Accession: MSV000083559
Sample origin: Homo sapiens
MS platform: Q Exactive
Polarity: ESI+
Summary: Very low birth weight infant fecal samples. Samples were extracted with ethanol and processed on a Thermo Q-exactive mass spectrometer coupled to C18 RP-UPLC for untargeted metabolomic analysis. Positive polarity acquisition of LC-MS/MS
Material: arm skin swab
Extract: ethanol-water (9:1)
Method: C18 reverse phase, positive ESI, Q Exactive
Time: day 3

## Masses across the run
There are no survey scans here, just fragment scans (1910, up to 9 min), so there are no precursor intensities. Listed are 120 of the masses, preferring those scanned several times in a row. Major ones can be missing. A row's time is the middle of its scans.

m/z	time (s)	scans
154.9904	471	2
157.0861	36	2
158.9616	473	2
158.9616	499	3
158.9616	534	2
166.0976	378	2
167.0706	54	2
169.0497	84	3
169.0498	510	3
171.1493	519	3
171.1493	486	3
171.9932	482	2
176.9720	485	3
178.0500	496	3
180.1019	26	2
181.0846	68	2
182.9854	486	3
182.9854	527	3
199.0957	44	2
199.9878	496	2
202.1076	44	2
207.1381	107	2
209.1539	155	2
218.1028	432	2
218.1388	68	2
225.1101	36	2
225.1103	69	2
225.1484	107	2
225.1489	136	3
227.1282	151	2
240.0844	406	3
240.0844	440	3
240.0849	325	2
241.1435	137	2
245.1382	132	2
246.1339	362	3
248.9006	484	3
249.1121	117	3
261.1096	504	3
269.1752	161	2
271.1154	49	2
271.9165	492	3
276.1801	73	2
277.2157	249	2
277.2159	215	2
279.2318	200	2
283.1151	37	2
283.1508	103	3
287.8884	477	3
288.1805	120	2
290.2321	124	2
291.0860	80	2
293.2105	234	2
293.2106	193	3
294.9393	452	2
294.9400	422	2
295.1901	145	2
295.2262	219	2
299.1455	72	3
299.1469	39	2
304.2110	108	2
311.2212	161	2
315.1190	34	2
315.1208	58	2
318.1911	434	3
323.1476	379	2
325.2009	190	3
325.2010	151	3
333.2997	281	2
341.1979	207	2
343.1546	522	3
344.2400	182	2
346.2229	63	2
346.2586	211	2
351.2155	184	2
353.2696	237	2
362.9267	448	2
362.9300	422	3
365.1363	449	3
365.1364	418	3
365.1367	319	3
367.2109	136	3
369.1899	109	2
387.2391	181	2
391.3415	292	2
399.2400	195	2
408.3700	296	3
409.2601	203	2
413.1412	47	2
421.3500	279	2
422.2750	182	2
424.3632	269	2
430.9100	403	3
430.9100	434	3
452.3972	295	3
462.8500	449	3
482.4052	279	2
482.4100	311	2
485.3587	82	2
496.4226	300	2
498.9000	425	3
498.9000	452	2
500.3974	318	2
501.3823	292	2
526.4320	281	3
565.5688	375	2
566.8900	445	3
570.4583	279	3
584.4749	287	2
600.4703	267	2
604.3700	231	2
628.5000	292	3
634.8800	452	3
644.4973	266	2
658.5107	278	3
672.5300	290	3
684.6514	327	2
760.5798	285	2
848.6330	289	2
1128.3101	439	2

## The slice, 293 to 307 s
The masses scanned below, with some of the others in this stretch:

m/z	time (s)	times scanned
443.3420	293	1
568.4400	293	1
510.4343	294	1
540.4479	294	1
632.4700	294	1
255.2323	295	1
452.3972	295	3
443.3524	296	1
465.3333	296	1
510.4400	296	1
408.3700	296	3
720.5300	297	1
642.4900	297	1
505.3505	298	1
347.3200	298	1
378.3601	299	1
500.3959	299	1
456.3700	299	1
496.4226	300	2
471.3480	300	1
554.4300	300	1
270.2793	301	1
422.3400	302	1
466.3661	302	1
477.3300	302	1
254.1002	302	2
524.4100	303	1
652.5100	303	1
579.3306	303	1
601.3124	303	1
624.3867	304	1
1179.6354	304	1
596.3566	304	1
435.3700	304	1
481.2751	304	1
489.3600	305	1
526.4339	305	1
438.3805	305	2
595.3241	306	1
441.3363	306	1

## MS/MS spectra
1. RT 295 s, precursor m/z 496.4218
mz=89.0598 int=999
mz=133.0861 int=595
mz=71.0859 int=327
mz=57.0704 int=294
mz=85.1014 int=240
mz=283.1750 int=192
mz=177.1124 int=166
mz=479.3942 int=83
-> [M+NH4]+ of C26H54O7; a weak lead is 3,6,9,12,15,18-Hexaoxadotriacontan-1-ol, CCCCCCCCCCCCCCOCCOCCOCCOCCOCCOCCO or something close to it. Confidence 0.58.
Fragment ions: 57.0704: C4H9+ | 71.0859: C5H11+ | 85.1014: C6H13+ | 283.1750: C12H27O7+ | 479.3942: C26H55O7+ (NH3 lost)

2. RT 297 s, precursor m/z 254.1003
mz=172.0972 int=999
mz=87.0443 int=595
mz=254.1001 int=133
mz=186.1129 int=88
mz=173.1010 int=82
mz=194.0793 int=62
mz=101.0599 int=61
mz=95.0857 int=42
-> [M+Na]+ of C10H17NO5; best candidate, uncertain: 2-[acetyl(2-acetyloxyethyl)amino]ethyl acetate, CC(=O)OCCN(CCOC(C)=O)C(C)=O. Confidence 0.64. Class: Carboxylic acids and derivatives.
Fragment ions: 87.0443: C4H7O2+ (C6H10NNaO3 lost) | 95.0857: C7H11+ (C3H6NNaO5 lost) | 101.0599: C5H9O2+ (C5H8NNaO3 lost) | 172.0972: C8H14NO3+ (C2H3NaO2 lost) | 186.1129: C9H16NO3+ (CHNaO2 lost) | 194.0793: C8H13NNaO3+ (C2H4O2 lost) | 254.1001: precursor
Structure candidates for C10H17NO5 [M+Na]+, most likely first: 0.64 2-[acetyl(2-acetyloxyethyl)amino]ethyl acetate, CC(=O)OCCN(CCOC(C)=O)C(C)=O | 0.36 other

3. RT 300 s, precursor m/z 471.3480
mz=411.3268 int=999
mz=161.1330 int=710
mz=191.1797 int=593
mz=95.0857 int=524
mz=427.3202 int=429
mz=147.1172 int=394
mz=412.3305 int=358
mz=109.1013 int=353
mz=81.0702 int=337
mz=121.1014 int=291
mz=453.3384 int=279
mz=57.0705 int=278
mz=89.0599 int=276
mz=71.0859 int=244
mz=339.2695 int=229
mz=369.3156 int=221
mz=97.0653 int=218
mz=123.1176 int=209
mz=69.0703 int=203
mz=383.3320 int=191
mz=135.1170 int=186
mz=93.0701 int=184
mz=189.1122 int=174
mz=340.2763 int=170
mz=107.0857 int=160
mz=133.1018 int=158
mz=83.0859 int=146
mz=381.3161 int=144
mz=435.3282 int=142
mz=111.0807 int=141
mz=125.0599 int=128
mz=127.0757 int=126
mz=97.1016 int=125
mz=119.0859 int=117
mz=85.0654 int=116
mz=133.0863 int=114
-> Precursor loses H2O to 453.3384, 2 H2O to 435.3282, C2H4O2 to 411.3268. Fragments with one fitting formula: 161.1330 C12H17+, 147.1172 C11H15+, 135.1170 C10H15+, 133.1018 C10H13+, 123.1176 C9H15+, 121.1014 C9H13+, 119.0859 C9H11+, 109.1013 C8H13+, 107.0857 C8H11+, 97.1016 C7H13+, 97.0653 C6H9O+, 95.0857 C7H11+, 93.0701 C7H9+, 89.0599 C4H9O2+, 85.0654 C5H9O+, 83.0859 C6H11+, 81.0702 C6H9+, 71.0859 C5H11+, 69.0703 C5H9+, 57.0705 C4H9+. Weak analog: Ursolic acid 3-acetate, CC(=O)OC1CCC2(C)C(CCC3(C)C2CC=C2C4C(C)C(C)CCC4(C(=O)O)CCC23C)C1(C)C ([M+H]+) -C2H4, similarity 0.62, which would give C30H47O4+.

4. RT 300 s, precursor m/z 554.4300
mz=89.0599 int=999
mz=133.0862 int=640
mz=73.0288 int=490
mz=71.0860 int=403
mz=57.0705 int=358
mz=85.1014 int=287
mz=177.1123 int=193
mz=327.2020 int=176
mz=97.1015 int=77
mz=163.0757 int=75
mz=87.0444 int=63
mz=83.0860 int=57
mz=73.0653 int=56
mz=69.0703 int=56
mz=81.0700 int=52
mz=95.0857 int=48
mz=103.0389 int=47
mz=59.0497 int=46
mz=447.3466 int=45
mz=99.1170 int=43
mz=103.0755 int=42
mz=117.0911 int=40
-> Ion formula probably C28H60NO9+. A better scan would help confirm this. Confidence 0.71.
Fragment ions: 57.0705: C4H9+ | 59.0497: C3H7O+ | 69.0703: C5H9+ | 71.0860: C5H11+ | 73.0288: C3H5O2+ | 73.0653: C4H9O+ | 81.0700: C6H9+ | 83.0860: C6H11+ | 85.1014: C6H13+ | 87.0444: C4H7O2+ | 89.0599: C4H9O2+ | 95.0857: C7H11+ | 97.1015: C7H13+ | 99.1170: C7H15+ | 103.0389: C4H7O3+ | 103.0755: C5H11O2+ | 117.0911: C6H13O2+ | 133.0862: C6H13O3+ | 163.0757: C10H11O2+ | 177.1123: C8H17O4+ | 327.2020: C14H31O8+
Structure candidates for C28H56O9 [M+NH4]+, most likely first: 0.16 CCCCCCCCCCCCCC(=O)OCCOCCOCCOCCOCCOCCOCCO | 0.84 other

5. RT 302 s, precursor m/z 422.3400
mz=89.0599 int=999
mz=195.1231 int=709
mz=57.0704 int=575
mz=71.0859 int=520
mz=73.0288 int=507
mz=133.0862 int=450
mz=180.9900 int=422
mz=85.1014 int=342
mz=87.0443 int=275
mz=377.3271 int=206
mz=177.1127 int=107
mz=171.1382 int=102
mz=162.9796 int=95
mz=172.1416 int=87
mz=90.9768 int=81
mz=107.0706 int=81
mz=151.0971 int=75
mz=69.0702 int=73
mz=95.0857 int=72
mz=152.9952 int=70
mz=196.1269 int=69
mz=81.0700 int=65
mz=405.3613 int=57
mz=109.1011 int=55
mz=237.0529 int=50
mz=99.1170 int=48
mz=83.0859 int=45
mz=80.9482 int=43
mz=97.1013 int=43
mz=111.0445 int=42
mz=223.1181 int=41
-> Fragments with one fitting formula: 109.1011 C8H13+, 107.0706 C4H11O3+, 95.0857 C7H11+, 89.0599 C4H9O2+, 87.0443 C4H7O2+, 85.1014 C6H13+, 81.0700 C6H9+, 73.0288 C3H5O2+, 71.0859 C5H11+, 69.0702 C5H9+, 57.0704 C4H9+.

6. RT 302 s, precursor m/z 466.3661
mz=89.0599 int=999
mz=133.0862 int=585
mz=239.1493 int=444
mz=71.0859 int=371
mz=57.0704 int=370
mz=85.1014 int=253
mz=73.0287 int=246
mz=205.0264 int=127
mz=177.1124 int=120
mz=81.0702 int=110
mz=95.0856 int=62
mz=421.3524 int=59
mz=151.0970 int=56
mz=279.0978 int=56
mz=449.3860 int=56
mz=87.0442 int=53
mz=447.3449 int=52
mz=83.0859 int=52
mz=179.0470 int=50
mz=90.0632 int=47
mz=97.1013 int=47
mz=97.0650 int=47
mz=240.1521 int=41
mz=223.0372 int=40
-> Fragments with one fitting formula: 95.0856 C7H11+, 89.0599 C4H9O2+, 87.0442 C4H7O2+, 85.1014 C6H13+, 83.0859 C6H11+, 81.0702 C6H9+, 73.0287 C3H5O2+, 71.0859 C5H11+, 57.0704 C4H9+.

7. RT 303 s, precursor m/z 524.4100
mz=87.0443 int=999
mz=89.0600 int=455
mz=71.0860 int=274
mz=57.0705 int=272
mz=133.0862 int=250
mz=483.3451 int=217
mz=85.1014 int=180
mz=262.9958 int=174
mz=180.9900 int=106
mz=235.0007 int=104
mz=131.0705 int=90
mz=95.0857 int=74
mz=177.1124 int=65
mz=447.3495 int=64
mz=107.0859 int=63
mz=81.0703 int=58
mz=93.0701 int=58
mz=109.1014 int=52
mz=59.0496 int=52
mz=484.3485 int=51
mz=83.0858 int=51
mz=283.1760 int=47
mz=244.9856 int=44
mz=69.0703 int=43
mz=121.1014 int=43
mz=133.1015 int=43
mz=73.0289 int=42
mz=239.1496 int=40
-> Fragments with one fitting formula: 109.1014 C8H13+, 107.0859 C8H11+, 95.0857 C7H11+, 93.0701 C7H9+, 89.0600 C4H9O2+, 87.0443 C4H7O2+, 85.1014 C6H13+, 83.0858 C6H11+, 81.0703 C6H9+, 71.0860 C5H11+, 59.0496 C3H7O+, 57.0705 C4H9+. Candidate ion formulas, none certain: C27H59NO6P+, score 0.13.

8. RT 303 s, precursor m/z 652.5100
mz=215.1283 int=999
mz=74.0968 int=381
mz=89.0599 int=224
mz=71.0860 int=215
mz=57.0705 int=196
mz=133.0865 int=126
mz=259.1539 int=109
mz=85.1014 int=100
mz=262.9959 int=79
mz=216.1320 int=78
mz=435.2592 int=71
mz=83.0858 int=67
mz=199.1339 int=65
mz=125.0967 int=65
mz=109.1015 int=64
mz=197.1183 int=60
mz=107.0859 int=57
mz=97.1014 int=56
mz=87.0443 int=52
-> Fragments with one fitting formula: 133.0865 C6H13O3+, 125.0967 C8H13O+, 109.1015 C8H13+, 107.0859 C8H11+, 97.1014 C7H13+, 89.0599 C4H9O2+, 87.0443 C4H7O2+, 85.1014 C6H13+, 83.0858 C6H11+, 74.0968 C4H12N+, 71.0860 C5H11+, 57.0705 C4H9+.

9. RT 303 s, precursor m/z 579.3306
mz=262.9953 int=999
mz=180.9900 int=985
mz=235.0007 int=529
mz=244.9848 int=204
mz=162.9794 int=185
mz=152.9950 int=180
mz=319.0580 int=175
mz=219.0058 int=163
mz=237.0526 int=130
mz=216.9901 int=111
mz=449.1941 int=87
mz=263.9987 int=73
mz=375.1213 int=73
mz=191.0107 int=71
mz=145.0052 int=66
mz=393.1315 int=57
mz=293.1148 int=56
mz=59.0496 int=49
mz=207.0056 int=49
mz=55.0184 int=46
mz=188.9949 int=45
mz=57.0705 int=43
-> Ion formula probably C28H52O10P+. Confidence 0.67.
Fragment ions: 55.0184: C3H3O+ | 57.0705: C4H9+ | 59.0496: C3H7O+ | 145.0052: C5H6O3P+ | 152.9950: C3H6O5P+ | 162.9794: C4H4O5P+ | 180.9900: C4H6O6P+ | 188.9949: C6H6O5P+ | 191.0107: C6H8O5P+ | 207.0056: C6H8O6P+ | 216.9901: C7H6O6P+ | 219.0058: C7H8O6P+ | 235.0007: C7H8O7P+ | 237.0526: C8H14O6P+ | 244.9848: C8H6O7P+ | 262.9953: C8H8O8P+ | 293.1148: C12H22O6P+ | 393.1315: C16H26O9P+ (C12H26O lost) | 449.1941: C20H34O9P+ (C8H18O lost)

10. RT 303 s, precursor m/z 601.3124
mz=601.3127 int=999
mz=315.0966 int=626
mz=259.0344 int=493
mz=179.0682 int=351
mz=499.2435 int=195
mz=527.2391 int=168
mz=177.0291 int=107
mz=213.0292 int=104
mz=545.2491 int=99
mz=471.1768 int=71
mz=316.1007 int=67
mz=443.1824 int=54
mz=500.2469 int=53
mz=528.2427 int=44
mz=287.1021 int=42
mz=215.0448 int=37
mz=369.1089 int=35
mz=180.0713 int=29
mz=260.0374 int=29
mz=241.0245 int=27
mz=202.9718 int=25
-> C28H51NaO10P+; most likely C28H51O10P as [M+Na]+. No structure assigned. Confidence 0.84.
Fragment ions: 177.0291: C4H11NaO4P+ | 179.0682: C8H12NaO3+ | 202.9718: C4H5NaO6P+ | 213.0292: C7H11NaO4P+ | 215.0448: C7H13NaO4P+ | 241.0245: C8H11NaO5P+ | 259.0344: C8H13NaO6P+ | 287.1021: C11H21NaO5P+ | 315.0966: C12H21NaO6P+ | 369.1089: C15H23NaO7P+ | 443.1824: C19H33NaO8P+ (C9H18O2 lost) | 471.1768: C20H33NaO9P+ (C8H18O lost) | 527.2391: C24H41NaO9P+ (C4H10O lost) | 545.2491: C24H43NaO10P+ (C4H8 lost) | 601.3127: precursor

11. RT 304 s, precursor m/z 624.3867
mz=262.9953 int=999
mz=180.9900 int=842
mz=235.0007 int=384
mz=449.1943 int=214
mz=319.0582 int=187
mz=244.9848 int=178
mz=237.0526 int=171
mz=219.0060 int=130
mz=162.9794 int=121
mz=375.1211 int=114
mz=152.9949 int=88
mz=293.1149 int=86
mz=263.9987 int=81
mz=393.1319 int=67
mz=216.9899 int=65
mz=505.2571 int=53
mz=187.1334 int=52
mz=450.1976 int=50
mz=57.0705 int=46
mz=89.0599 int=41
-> Ion formula probably C30H59NO10P+. Confidence 0.67.
Fragment ions: 57.0705: C4H9+ | 89.0599: C4H9O2+ | 152.9949: C3H6O5P+ | 162.9794: C4H4O5P+ | 180.9900: C4H6O6P+ | 187.1334: C10H19O3+ | 216.9899: C7H6O6P+ | 219.0060: C7H8O6P+ | 235.0007: C7H8O7P+ | 237.0526: C8H14O6P+ | 244.9848: C8H6O7P+ | 262.9953: C8H8O8P+ | 293.1149: C12H22O6P+ | 319.0582: C12H16O8P+

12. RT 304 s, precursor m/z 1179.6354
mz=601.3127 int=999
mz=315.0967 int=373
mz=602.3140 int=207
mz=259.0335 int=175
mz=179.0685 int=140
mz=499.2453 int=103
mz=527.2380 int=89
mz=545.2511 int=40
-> Comes out with scan 10, and together they fit one molecule, C28H51O10P, as [M+Na]+ there and [2M+Na]+ here. That would make the ion C56H102NaO20P2+.

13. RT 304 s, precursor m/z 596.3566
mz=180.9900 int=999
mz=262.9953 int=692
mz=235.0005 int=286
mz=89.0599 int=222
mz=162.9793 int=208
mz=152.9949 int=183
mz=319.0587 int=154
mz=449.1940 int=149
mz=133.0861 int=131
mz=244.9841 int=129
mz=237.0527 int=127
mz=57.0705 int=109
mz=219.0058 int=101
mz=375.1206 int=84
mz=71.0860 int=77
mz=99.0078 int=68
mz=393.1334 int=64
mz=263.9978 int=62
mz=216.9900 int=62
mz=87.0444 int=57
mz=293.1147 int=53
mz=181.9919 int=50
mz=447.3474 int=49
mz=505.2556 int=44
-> Appears at about the same time as scan 10, and the two masses fit one molecule, C28H51O10P, as [M+Na]+ there and [M+NH4]+ here. That would make the ion C28H55NO10P+.
Fragment ions: 57.0705: C4H9+ | 71.0860: C5H11+ | 87.0444: C4H7O2+ | 89.0599: C4H9O2+ | 99.0078: C4H3O3+ | 133.0861: C6H13O3+ | 152.9949: C3H6O5P+ | 162.9793: C4H4O5P+ | 180.9900: C4H6O6P+ | 216.9900: C7H6O6P+ | 219.0058: C7H8O6P+ | 235.0005: C7H8O7P+ | 237.0527: C8H14O6P+ | 244.9841: C8H6O7P+ | 262.9953: C8H8O8P+ | 293.1147: C12H22O6P+
Structure candidates for C28H51O10P [M+NH4]+, most likely first: 0.16 CCCCOC(=O)CC(C(=O)OCCCC)P(=O)(OCCCC)C(CC(=O)OCCCC)C(=O)OCCCC (in silico) | 0.84 other

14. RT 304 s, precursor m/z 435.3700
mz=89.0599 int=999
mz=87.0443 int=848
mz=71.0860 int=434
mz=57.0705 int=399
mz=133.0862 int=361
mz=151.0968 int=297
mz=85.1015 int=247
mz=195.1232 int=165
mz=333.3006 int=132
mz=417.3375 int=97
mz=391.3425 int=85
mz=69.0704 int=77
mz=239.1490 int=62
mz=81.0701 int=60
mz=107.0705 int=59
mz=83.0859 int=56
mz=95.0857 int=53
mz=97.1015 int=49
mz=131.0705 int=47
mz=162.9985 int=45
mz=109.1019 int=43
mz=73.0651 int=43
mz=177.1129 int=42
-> Ion formula probably C24H51O6+. Confidence 0.55.
Fragment ions: 57.0705: C4H9+ | 69.0704: C5H9+ | 71.0860: C5H11+ | 73.0651: C4H9O+ | 81.0701: C6H9+ | 83.0859: C6H11+ | 85.1015: C6H13+ | 87.0443: C4H7O2+ | 95.0857: C7H11+ | 97.1015: C7H13+ | 107.0705: C4H11O3+ | 109.1019: C8H13+ | 131.0705: C6H11O3+ | 151.0968: C6H15O4+ | 195.1232: C8H19O5+ | 239.1490: C10H23O6+ (C14H28 lost) | 333.3006: C19H41O4+ (C5H10O2 lost) | 391.3425: C22H47O5+ (C2H4O lost)
Structure candidates for C24H50O6 [M+H]+, most likely first: 0.43 CCCCCCCCCCCCCCOCCOCCOCCOCCOCCO | 0.57 other

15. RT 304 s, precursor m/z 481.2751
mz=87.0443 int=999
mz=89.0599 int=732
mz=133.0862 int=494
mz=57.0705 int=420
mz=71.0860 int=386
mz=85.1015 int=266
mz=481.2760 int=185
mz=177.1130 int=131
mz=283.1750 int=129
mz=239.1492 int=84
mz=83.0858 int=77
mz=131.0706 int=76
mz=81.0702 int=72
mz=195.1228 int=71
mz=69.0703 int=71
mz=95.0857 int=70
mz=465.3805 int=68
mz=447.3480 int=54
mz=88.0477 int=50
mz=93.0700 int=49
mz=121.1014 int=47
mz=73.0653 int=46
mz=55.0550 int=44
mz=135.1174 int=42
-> Ion formula probably C24H42NaO8+. Another ion of the same compound would help confirm this. Confidence 0.69.
Fragment ions: 55.0550: C4H7+ | 57.0705: C4H9+ | 69.0703: C5H9+ | 71.0860: C5H11+ | 73.0653: C4H9O+ | 81.0702: C6H9+ | 83.0858: C6H11+ | 85.1015: C6H13+ | 87.0443: C4H7O2+ | 89.0599: C4H9O2+ | 93.0700: C7H9+ | 95.0857: C7H11+ | 121.1014: C9H13+ | 131.0706: C6H11O3+ | 133.0862: C6H13O3+ | 135.1174: C10H15+ | 177.1130: C8H17O4+ | 195.1228: C8H19O5+ | 239.1492: C10H23O6+ | 283.1750: C12H27O7+ (C12H15NaO lost) | 481.2760: precursor

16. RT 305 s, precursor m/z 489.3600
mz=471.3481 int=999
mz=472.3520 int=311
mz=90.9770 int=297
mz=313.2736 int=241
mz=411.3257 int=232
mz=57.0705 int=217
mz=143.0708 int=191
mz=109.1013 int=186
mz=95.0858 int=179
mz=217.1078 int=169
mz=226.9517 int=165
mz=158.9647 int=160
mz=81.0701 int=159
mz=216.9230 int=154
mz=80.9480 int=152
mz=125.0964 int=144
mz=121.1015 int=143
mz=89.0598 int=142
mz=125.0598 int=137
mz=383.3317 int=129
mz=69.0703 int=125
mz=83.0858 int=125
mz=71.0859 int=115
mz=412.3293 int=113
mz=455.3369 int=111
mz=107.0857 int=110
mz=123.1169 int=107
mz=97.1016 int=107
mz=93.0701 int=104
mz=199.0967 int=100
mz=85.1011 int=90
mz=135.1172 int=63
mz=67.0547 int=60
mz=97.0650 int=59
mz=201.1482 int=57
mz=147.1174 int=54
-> C30H49O5+; most likely C30H48O5 as [M+H]+. No structure assigned. A better scan would help confirm this. Confidence 0.78.
Fragment ions: 57.0705: C4H9+ | 67.0547: C5H7+ | 69.0703: C5H9+ | 71.0859: C5H11+ | 81.0701: C6H9+ | 83.0858: C6H11+ | 85.1011: C6H13+ | 93.0701: C7H9+ | 95.0858: C7H11+ | 97.0650: C6H9O+ | 97.1016: C7H13+ | 107.0857: C8H11+ | 109.1013: C8H13+ | 121.1015: C9H13+ | 123.1169: C9H15+ | 125.0598: C7H9O2+ | 125.0964: C8H13O+ | 135.1172: C10H15+ | 143.0708: C7H11O3+ | 147.1174: C11H15+ | 199.0967: C10H15O4+ | 201.1482: C11H21O3+ | 217.1078: C10H17O5+ | 313.2736: C19H37O3+ (C11H12O2 lost) | 383.3317: C27H43O+ (C3H6O4 lost) | 411.3257: C28H43O2+ (C2H6O3 lost) | 471.3481: C30H47O4+ (H2O lost)

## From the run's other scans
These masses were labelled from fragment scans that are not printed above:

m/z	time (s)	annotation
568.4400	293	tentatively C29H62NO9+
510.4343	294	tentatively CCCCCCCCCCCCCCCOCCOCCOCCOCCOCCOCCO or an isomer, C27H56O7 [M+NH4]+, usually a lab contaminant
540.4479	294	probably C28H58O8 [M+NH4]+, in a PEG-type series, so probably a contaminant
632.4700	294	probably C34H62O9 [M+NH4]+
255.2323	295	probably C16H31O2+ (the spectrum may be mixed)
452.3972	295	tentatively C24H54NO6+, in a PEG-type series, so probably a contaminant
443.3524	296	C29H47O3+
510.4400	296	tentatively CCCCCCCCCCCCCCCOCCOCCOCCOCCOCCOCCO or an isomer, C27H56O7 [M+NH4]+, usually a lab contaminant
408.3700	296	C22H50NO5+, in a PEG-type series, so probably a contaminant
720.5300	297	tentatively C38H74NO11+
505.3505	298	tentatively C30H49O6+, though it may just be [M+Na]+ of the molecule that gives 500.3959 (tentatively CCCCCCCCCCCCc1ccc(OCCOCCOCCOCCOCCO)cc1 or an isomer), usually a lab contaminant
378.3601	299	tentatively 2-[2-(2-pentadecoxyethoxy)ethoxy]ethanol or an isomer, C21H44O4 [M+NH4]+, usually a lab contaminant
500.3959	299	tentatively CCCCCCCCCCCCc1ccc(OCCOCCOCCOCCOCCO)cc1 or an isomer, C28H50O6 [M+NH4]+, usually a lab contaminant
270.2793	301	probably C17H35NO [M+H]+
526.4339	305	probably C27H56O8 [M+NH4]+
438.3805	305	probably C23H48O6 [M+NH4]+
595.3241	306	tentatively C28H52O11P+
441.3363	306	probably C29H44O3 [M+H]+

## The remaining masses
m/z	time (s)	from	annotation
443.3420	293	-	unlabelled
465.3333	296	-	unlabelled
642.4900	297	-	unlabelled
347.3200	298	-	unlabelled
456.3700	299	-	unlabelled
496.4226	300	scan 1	tentatively 3,6,9,12,15,18-Hexaoxadotriacontan-1-ol or an isomer, C26H54O7 [M+NH4]+, usually a lab contaminant
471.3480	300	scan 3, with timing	probably [M+H-H2O]+ of the molecule that gives 489.3600 (C30H48O5)
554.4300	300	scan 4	tentatively C28H60NO9+
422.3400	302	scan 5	unlabelled
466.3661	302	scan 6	unlabelled
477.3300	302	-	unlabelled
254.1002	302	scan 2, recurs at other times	tentatively 2-[acetyl(2-acetyloxyethyl)amino]ethyl acetate, C10H17NO5 [M+Na]+, usually a lab contaminant (perhaps background, or a peak's tail)
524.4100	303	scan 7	unlabelled
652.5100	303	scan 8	unlabelled
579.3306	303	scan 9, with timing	probably [M+H]+ of the molecule that gives 596.3566 (C28H51O10P)
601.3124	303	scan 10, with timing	probably [M+Na]+ of the molecule that gives 596.3566 (C28H51O10P)
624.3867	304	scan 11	tentatively C30H59NO10P+
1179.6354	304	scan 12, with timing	probably [2M+Na]+ of the molecule that gives 596.3566 (C28H51O10P)
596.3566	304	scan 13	probably C28H51O10P [M+NH4]+
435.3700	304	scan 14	tentatively C24H51O6+
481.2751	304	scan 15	tentatively C24H42NaO8+
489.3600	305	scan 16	probably C30H48O5 [M+H]+

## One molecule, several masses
- At 304 s, 4 masses probably come from one molecule, C28H51O10P: 596.3566 [M+NH4]+, 579.3306 [M+H]+, 601.3124 [M+Na]+ and 1179.6354 [2M+Na]+.
- At 305 s, 2 masses probably come from one molecule, C30H48O5: 489.3600 [M+H]+ and 471.3480 [M+H-H2O]+.